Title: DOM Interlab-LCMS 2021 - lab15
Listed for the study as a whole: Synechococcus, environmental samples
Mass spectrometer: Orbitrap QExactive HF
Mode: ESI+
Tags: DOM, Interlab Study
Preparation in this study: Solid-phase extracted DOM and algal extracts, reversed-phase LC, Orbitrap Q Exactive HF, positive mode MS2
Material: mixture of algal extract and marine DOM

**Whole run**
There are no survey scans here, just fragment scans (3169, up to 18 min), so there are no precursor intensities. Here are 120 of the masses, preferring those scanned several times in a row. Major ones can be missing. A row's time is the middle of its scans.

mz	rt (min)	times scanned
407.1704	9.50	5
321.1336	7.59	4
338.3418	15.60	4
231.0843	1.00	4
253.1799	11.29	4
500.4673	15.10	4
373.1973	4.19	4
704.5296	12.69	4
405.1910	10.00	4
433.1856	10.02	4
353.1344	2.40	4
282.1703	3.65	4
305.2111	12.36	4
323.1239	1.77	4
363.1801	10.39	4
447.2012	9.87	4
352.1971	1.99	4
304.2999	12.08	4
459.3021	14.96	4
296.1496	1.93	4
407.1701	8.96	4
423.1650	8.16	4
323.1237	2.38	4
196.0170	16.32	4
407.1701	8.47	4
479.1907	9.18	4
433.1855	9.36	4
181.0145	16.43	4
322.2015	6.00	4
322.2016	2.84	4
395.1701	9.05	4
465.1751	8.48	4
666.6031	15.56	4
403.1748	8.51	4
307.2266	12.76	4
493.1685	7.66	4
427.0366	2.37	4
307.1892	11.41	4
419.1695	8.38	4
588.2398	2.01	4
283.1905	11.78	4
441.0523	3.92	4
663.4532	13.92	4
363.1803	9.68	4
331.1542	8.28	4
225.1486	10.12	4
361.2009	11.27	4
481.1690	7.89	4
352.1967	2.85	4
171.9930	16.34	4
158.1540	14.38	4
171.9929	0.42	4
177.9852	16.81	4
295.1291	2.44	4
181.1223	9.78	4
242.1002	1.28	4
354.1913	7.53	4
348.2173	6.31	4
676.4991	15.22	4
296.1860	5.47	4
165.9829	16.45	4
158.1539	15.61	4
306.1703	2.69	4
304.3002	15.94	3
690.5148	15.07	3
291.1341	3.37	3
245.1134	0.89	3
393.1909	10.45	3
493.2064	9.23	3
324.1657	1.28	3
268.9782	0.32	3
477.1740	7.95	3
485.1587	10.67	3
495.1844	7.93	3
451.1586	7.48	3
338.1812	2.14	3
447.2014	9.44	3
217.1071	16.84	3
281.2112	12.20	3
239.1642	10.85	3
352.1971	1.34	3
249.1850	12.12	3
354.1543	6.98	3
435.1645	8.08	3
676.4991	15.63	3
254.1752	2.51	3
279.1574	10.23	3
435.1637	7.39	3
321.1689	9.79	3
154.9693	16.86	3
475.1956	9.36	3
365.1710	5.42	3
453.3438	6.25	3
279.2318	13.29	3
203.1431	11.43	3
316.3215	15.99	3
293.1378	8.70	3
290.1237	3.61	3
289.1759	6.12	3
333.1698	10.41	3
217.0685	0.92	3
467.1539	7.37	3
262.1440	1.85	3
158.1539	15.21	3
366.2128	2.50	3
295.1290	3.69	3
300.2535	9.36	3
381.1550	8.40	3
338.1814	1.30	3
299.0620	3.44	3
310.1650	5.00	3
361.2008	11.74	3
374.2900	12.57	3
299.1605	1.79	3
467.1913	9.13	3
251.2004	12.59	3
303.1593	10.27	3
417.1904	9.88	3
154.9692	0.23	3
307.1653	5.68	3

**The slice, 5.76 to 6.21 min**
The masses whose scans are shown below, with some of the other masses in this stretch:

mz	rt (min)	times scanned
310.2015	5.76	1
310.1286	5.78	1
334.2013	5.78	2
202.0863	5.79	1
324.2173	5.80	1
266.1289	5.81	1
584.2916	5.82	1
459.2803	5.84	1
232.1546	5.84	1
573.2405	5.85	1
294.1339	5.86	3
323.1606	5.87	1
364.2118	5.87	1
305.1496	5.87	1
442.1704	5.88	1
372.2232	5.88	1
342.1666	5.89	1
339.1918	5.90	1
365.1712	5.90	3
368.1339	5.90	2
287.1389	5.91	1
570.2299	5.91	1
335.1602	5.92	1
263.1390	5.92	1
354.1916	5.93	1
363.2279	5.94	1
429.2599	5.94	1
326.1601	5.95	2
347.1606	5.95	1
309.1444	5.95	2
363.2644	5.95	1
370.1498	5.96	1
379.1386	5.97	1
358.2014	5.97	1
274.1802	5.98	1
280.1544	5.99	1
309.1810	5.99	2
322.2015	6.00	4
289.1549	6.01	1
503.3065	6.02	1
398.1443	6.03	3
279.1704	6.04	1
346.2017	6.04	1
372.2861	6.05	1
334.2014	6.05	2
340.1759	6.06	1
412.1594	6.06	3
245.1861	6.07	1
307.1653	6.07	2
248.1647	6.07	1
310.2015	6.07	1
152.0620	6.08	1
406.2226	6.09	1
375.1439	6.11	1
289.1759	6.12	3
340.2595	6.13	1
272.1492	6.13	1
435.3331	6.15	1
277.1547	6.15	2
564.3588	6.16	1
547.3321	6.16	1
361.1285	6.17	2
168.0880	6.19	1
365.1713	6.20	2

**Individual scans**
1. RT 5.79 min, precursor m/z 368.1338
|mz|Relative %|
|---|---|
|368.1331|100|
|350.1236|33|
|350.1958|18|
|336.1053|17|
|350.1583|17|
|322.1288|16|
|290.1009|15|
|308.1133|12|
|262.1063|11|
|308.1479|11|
Neutral losses: H2O to 350.1236, CH2O2 to 322.1288, C2H4O2 to 308.1133. Ion formula probably C17H22NO8+. The call may need more than this one scan.

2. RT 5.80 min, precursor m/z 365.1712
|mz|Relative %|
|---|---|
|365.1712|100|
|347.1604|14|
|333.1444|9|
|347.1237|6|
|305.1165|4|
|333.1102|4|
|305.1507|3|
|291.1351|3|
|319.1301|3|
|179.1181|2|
Assigned product ions: 347.1604 C18H23N2O5+, 333.1444 C17H21N2O5+. Composition C18H25N2O6+; not identified further. Confidence 0.97.

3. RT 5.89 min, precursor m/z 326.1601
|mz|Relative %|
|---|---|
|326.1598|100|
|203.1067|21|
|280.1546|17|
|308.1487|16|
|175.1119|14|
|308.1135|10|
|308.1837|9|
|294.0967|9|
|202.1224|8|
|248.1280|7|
Likely formula C16H23NO6 ([M+H]+, ion C16H24NO6+). Confidence 0.92. Class: Carboxylic acids and derivatives.

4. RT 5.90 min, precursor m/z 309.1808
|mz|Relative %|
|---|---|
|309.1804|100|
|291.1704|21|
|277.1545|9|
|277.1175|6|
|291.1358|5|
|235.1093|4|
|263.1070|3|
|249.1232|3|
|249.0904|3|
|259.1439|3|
Neutral losses: H2O to 291.1704, CH4O to 277.1545. Assigned ions: 291.1704 C16H23N2O3+, 277.1545 C15H21N2O3+. Ion formula probably C16H25N2O4+. Confidence 0.84.

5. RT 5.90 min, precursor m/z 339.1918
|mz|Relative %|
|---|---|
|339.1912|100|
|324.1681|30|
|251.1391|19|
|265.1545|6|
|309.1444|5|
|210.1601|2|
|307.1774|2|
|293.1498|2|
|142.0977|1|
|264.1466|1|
Ion formula probably C17H27N2O5+. Confidence 0.79.

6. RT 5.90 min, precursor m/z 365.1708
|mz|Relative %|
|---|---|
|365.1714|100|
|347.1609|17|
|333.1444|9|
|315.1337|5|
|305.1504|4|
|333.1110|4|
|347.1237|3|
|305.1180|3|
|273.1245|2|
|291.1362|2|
Composition C18H25N2O6+; not identified further. Confidence 0.97.

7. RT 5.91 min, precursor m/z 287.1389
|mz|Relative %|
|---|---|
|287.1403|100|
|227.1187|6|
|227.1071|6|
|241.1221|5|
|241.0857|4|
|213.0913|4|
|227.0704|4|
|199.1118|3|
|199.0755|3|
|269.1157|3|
Neutral losses: C2H4O2 to 227.1187. Ion formula probably C16H19N2O3+. Confidence 0.72.

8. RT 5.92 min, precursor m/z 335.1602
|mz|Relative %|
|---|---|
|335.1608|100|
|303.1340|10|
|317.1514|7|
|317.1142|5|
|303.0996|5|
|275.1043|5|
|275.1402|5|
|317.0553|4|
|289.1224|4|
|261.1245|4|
Composition C17H23N2O5+; not identified further. Confidence 0.97.

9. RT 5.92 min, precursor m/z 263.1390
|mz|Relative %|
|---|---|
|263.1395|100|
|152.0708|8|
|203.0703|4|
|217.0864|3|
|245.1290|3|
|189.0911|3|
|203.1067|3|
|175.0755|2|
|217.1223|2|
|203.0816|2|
Ion formula probably C14H19N2O3+. Possibly formed in the source. Confidence 0.69.

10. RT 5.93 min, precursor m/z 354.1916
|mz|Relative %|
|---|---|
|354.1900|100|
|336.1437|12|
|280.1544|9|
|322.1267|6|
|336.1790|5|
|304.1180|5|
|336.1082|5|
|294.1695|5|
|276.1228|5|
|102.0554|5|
By mass alone: 102.0554 C4H8NO2+. No formula scored well. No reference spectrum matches.

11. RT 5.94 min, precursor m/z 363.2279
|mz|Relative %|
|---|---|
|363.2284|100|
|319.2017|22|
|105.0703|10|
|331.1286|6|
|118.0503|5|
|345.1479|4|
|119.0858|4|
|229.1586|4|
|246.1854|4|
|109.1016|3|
Ion formula probably C20H31N2O4+. This ion alone may not settle the call. Confidence 0.57.

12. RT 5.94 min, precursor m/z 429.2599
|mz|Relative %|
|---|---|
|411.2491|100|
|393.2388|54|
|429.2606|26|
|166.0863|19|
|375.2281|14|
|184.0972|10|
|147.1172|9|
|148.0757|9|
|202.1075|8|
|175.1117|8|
Likely formula C21H36N2O7 ([M+H]+, ion C21H37N2O7+). Confidence 0.91.

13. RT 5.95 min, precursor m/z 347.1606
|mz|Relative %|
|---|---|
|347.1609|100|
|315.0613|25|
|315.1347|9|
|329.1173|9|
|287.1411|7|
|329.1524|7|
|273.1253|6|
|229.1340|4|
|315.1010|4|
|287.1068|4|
Neutral losses: CH4O to 315.1347, C2H4O2 to 287.1411. Ion formula probably C18H23N2O5+. This scan alone may not settle the call.

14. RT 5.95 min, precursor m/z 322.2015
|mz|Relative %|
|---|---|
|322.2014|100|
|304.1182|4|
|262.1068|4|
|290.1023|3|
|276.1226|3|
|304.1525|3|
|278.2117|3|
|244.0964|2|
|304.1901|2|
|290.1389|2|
Neutral losses: CO2 to 278.2117. Ion formula probably C18H28NO4+. This scan alone may not settle the call.

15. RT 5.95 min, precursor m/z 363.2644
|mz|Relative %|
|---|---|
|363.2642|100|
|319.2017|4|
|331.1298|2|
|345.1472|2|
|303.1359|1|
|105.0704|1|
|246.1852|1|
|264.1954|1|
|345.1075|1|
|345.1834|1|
Ion formula probably C21H35N2O3+.

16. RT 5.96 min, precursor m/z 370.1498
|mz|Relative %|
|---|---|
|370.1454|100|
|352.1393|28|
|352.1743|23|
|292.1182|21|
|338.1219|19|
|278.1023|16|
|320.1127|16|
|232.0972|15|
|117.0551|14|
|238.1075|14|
Neutral losses: H2O to 352.1393, C5H8O4 to 238.1075. Ion formula probably C17H24NO8+. This scan alone may not settle the call. Confidence 0.83.

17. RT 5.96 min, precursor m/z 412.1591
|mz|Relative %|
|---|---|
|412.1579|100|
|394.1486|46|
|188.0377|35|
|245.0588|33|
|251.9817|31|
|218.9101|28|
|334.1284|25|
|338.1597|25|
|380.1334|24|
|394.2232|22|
Neutral losses: H2O to 394.1486, CH4O to 380.1334, C2H2O3 to 338.1597. Ion formula probably C19H26NO9+. This scan alone may not settle the call.

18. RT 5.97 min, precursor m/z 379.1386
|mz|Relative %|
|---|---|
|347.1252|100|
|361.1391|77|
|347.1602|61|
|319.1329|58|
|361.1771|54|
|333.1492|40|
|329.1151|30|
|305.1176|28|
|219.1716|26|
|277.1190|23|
Ion formula probably C19H23O8+.

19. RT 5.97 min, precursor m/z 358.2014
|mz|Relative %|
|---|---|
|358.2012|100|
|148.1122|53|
Composition C21H28NO4+; not identified further. Confidence 0.99.

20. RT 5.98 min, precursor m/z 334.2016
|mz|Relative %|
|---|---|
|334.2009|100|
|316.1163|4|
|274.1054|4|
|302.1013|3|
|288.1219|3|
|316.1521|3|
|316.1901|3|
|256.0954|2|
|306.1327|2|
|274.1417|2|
Ion formula probably C19H28NO4+. This scan alone may not settle the call.

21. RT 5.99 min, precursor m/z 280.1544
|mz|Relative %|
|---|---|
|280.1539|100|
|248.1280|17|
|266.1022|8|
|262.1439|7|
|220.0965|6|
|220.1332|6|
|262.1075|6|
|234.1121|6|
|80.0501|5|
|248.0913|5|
Peaks explained: 262.1439 C15H20NO3+, 248.1280 C14H18NO3+. Composition C15H22NO4+; not identified further. Confidence 1.00.

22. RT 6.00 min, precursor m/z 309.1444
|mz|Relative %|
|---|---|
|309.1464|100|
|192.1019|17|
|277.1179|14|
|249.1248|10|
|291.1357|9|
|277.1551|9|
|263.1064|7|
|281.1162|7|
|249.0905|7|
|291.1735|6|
Neutral losses: H2O to 291.1357, CH4O to 277.1179, C2H4O2 to 249.1248. Likely formula C15H20N2O5 ([M+H]+, ion C15H21N2O5+).

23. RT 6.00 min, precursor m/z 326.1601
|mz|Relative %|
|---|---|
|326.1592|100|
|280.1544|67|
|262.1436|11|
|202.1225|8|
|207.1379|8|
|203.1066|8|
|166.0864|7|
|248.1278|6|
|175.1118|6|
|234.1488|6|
Assigned product ions: 280.1544 C15H22NO4+, 262.1436 C15H20NO3+. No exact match. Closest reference: 3-Pyrrolidineacetic acid, 2-carboxy-4-[(1Z,3E,5R)-5-carboxy-1-methyl-1,3-hexadien-1-yl]-, (2S,3S,4S)-, CC(=CC=CC(C)C(=O)O)C1CNC(C(=O)O)C1CC(=O)O ([M+H]+ 312.1442), shifted by +14.0157 (+CH2). (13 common, 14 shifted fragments) So [M+H]+ of C16H23NO6. The formula is firmer than the structure.

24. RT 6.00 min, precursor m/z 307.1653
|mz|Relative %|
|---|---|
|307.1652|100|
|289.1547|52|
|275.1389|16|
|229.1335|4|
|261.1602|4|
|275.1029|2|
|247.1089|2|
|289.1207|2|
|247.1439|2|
Neutral losses: H2O to 289.1547, CH4O to 275.1389. Likely formula C16H22N2O4 ([M+H]+, ion C16H23N2O4+). Confidence 0.89.

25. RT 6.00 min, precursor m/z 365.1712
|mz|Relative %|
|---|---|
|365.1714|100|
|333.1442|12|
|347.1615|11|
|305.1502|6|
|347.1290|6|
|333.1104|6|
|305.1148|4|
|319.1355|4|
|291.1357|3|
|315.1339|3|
Neutral losses: H2O to 347.1615, C2H4O2 to 305.1502. Composition C18H25N2O6+; not identified further.

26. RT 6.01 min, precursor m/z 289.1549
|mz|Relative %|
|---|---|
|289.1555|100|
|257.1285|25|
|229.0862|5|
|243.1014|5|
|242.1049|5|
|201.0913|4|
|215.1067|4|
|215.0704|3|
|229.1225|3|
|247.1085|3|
Comes out with scan 24, and together they fit one molecule, C16H22N2O4, as [M+H]+ there and [M+H-H2O]+ here. The ion is then C16H21N2O3+.
Candidates for C16H20N2O3 [M+H]+, with the chance of each:
  COC(=O)c1ccc(C)cc1C1=NC(C)(C(C)C)C(=O)N1 (0.06)
  Imazamethabenz methyl (meta), COC(=O)c1cc(C)ccc1C1=NC(C)(C(C)C)C(=O)N1 (0.04)
  something else (0.90)

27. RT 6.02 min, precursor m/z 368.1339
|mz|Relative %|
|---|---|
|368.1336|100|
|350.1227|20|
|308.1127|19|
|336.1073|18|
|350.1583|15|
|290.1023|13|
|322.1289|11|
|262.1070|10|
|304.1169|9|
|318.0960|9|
Neutral losses: CH2O2 to 322.1289, C2H4O2 to 308.1127. Ion formula probably C17H22NO8+. The call may need more than this one scan. Confidence 0.73.

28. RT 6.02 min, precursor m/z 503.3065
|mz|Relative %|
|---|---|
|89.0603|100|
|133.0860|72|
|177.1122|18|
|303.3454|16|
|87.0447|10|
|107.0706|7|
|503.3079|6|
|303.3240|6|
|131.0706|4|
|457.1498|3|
Tentative: undecaethylene glycol (C22H46O12, [M+H]+), O(CCOCCOCCOCCOCCO)CCOCCOCCOCCOCCOCCO, or a close isomer.

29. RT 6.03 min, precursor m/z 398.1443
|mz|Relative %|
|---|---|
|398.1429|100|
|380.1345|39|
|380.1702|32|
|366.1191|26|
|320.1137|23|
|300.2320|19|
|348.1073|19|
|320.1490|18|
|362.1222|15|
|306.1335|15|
Neutral losses: H2O to 380.1345, CH4O to 366.1191. No formula scored well. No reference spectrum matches.

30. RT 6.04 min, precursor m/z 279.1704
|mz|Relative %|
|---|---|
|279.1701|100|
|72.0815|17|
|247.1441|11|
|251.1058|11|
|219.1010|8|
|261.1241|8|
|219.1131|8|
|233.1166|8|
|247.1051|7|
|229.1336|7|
Neutral losses: CH4O to 247.1441. Ion formula probably C15H23N2O3+. Confidence 0.56.

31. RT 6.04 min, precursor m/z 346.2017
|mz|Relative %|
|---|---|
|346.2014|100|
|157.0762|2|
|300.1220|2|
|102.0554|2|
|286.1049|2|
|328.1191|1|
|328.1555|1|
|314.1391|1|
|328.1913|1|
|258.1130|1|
Neutral losses: H2O to 328.1913. By mass alone: 157.0762 C10H9N2+, 102.0554 C4H8NO2+. No formula scored well. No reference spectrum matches.

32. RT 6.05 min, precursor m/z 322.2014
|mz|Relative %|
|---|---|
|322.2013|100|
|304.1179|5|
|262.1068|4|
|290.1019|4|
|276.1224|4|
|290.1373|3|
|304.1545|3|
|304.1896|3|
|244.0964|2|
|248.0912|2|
Composition C18H28NO4+; not identified further. This scan alone may not settle the call.

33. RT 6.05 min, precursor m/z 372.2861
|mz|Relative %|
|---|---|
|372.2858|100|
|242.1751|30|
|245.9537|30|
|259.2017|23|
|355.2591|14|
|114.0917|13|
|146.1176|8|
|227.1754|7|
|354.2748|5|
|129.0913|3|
Likely formula C19H37N3O4 ([M+H]+, ion C19H38N3O4+). Confidence 0.95.
Candidates for C19H37N3O4 [M+H]+, with the chance of each:
  COC(=O)CCCCCNC(=O)CCCCCNC(=O)CCCCCN (in silico) (0.21)
  something else (0.79)

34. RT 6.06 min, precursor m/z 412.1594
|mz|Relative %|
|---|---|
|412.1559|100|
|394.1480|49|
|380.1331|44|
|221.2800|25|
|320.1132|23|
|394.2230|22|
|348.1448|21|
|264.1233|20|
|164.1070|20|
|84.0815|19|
Neutral losses: CH4O to 380.1331, CH2O2 + H2O to 348.1448. Ion formula probably C19H26NO9+. This scan alone may not settle the call. Confidence 0.80.

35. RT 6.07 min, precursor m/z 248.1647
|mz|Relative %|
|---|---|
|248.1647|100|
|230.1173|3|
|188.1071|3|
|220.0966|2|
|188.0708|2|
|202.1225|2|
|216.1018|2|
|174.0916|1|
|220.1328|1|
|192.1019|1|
Neutral losses: C2H6O to 202.1225, C4H8 to 192.1019. Ion formula probably C15H22NO2+.

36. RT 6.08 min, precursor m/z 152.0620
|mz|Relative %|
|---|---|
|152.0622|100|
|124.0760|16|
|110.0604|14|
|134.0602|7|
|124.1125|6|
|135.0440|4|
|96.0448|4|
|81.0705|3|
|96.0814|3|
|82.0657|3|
No formula scored well. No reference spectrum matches.

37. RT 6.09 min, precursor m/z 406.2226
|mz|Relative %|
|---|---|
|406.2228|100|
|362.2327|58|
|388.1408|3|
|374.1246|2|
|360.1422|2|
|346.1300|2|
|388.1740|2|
Neutral losses: CO2 to 362.2327. Ion formula probably C22H32NO6+. Confidence 0.72.

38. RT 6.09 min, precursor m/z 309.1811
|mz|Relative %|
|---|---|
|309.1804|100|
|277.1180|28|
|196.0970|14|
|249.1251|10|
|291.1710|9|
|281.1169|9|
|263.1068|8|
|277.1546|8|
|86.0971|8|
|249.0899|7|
Neutral losses: H2O to 291.1710, CH4O to 277.1546. Ion formula probably C16H25N2O4+. This scan alone may not settle the call.

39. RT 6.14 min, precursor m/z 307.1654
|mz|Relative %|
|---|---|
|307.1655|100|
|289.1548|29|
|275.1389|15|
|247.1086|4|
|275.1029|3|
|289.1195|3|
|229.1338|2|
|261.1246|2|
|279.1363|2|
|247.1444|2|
Neutral losses: H2O to 289.1548, CH4O to 275.1389. Likely formula C16H22N2O4 ([M+H]+, ion C16H23N2O4+). Confidence 0.88.

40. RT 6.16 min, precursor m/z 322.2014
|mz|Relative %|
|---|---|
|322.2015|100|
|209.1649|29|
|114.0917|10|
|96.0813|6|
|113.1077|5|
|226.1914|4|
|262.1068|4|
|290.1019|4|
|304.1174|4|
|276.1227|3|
Composition C18H28NO4+; not identified further. This scan alone may not settle the call.

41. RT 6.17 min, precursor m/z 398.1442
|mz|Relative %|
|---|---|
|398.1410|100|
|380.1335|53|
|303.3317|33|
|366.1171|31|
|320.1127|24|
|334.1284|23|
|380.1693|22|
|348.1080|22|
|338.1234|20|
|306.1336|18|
Neutral losses: H2O to 380.1335, C2H4O2 to 338.1234, CH2O2 + H2O to 334.1284. No formula scored well. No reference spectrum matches.

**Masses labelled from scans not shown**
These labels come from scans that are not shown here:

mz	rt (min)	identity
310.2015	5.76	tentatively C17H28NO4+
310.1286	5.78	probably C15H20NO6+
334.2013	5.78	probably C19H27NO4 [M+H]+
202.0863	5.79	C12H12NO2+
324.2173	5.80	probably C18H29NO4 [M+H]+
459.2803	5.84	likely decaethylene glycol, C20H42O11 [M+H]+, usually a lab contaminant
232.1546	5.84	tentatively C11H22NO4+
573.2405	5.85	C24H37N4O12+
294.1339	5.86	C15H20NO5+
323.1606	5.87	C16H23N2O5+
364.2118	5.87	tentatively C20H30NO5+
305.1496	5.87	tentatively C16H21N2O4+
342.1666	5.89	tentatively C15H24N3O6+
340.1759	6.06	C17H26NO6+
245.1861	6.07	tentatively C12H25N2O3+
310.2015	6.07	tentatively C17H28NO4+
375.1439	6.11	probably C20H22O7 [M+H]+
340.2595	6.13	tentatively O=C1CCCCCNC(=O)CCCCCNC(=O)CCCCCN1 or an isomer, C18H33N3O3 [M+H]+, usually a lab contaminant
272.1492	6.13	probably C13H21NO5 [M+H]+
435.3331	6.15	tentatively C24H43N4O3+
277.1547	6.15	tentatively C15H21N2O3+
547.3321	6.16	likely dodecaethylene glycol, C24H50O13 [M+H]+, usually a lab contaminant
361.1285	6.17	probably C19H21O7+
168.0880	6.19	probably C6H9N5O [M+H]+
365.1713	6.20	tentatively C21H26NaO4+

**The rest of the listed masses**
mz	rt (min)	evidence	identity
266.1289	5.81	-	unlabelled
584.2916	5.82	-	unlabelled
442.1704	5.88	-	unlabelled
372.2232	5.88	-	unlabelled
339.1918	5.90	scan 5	tentatively C17H27N2O5+
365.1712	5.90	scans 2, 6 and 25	C18H25N2O6+
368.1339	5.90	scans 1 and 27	tentatively C17H22NO8+
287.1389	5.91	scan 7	tentatively C16H19N2O3+
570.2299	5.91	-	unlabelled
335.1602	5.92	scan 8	C17H23N2O5+
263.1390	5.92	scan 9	tentatively C14H19N2O3+
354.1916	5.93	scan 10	unlabelled
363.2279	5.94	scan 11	tentatively C20H31N2O4+
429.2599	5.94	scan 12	probably C21H36N2O7 [M+H]+
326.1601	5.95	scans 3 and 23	probably C16H23NO6 [M+H]+
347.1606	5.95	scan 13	tentatively C18H23N2O5+
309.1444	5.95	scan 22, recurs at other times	probably C15H20N2O5 [M+H]+ (perhaps background, or a peak's tail)
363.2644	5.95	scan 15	tentatively C21H35N2O3+
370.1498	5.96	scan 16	tentatively C17H24NO8+
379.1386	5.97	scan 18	tentatively C19H23O8+
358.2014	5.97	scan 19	C21H28NO4+
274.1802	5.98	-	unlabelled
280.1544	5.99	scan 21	C15H22NO4+
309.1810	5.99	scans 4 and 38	tentatively C16H25N2O4+
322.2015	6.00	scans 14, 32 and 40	tentatively C18H28NO4+
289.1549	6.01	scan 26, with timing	probably [M+H-H2O]+ of the molecule that gives 307.1653 (C16H22N2O4)
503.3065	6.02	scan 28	tentatively undecaethylene glycol or an isomer, C22H46O12 [M+H]+, usually a lab contaminant
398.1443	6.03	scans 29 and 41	unlabelled
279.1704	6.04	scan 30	tentatively C15H23N2O3+
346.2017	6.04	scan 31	unlabelled
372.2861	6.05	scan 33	probably C19H37N3O4 [M+H]+
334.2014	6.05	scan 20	tentatively C19H28NO4+
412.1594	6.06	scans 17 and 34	tentatively C19H26NO9+
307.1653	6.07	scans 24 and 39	probably C16H22N2O4 [M+H]+
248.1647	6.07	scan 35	tentatively C15H22NO2+
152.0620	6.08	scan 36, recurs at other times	unlabelled (perhaps background, or a peak's tail)
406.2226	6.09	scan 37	tentatively C22H32NO6+
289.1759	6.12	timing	probably [M+NH4]+ of the molecule that gives 272.1492 (C13H21NO5)
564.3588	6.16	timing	probably [M+NH4]+ of the molecule that gives 547.3321 (likely dodecaethylene glycol), usually a lab contaminant

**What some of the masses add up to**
- At 6.07 min, 2 masses probably come from one molecule, C16H22N2O4: 307.1653 [M+H]+ and 289.1549 [M+H-H2O]+.
- At 6.13 min, 2 masses probably come from one molecule, C13H21NO5: 272.1492 [M+H]+ and 289.1759 [M+NH4]+.
- At 6.16 min, 2 masses probably come from one molecule, likely dodecaethylene glycol (C24H50O13), usually a lab contaminant: 547.3321 [M+H]+ and 564.3588 [M+NH4]+.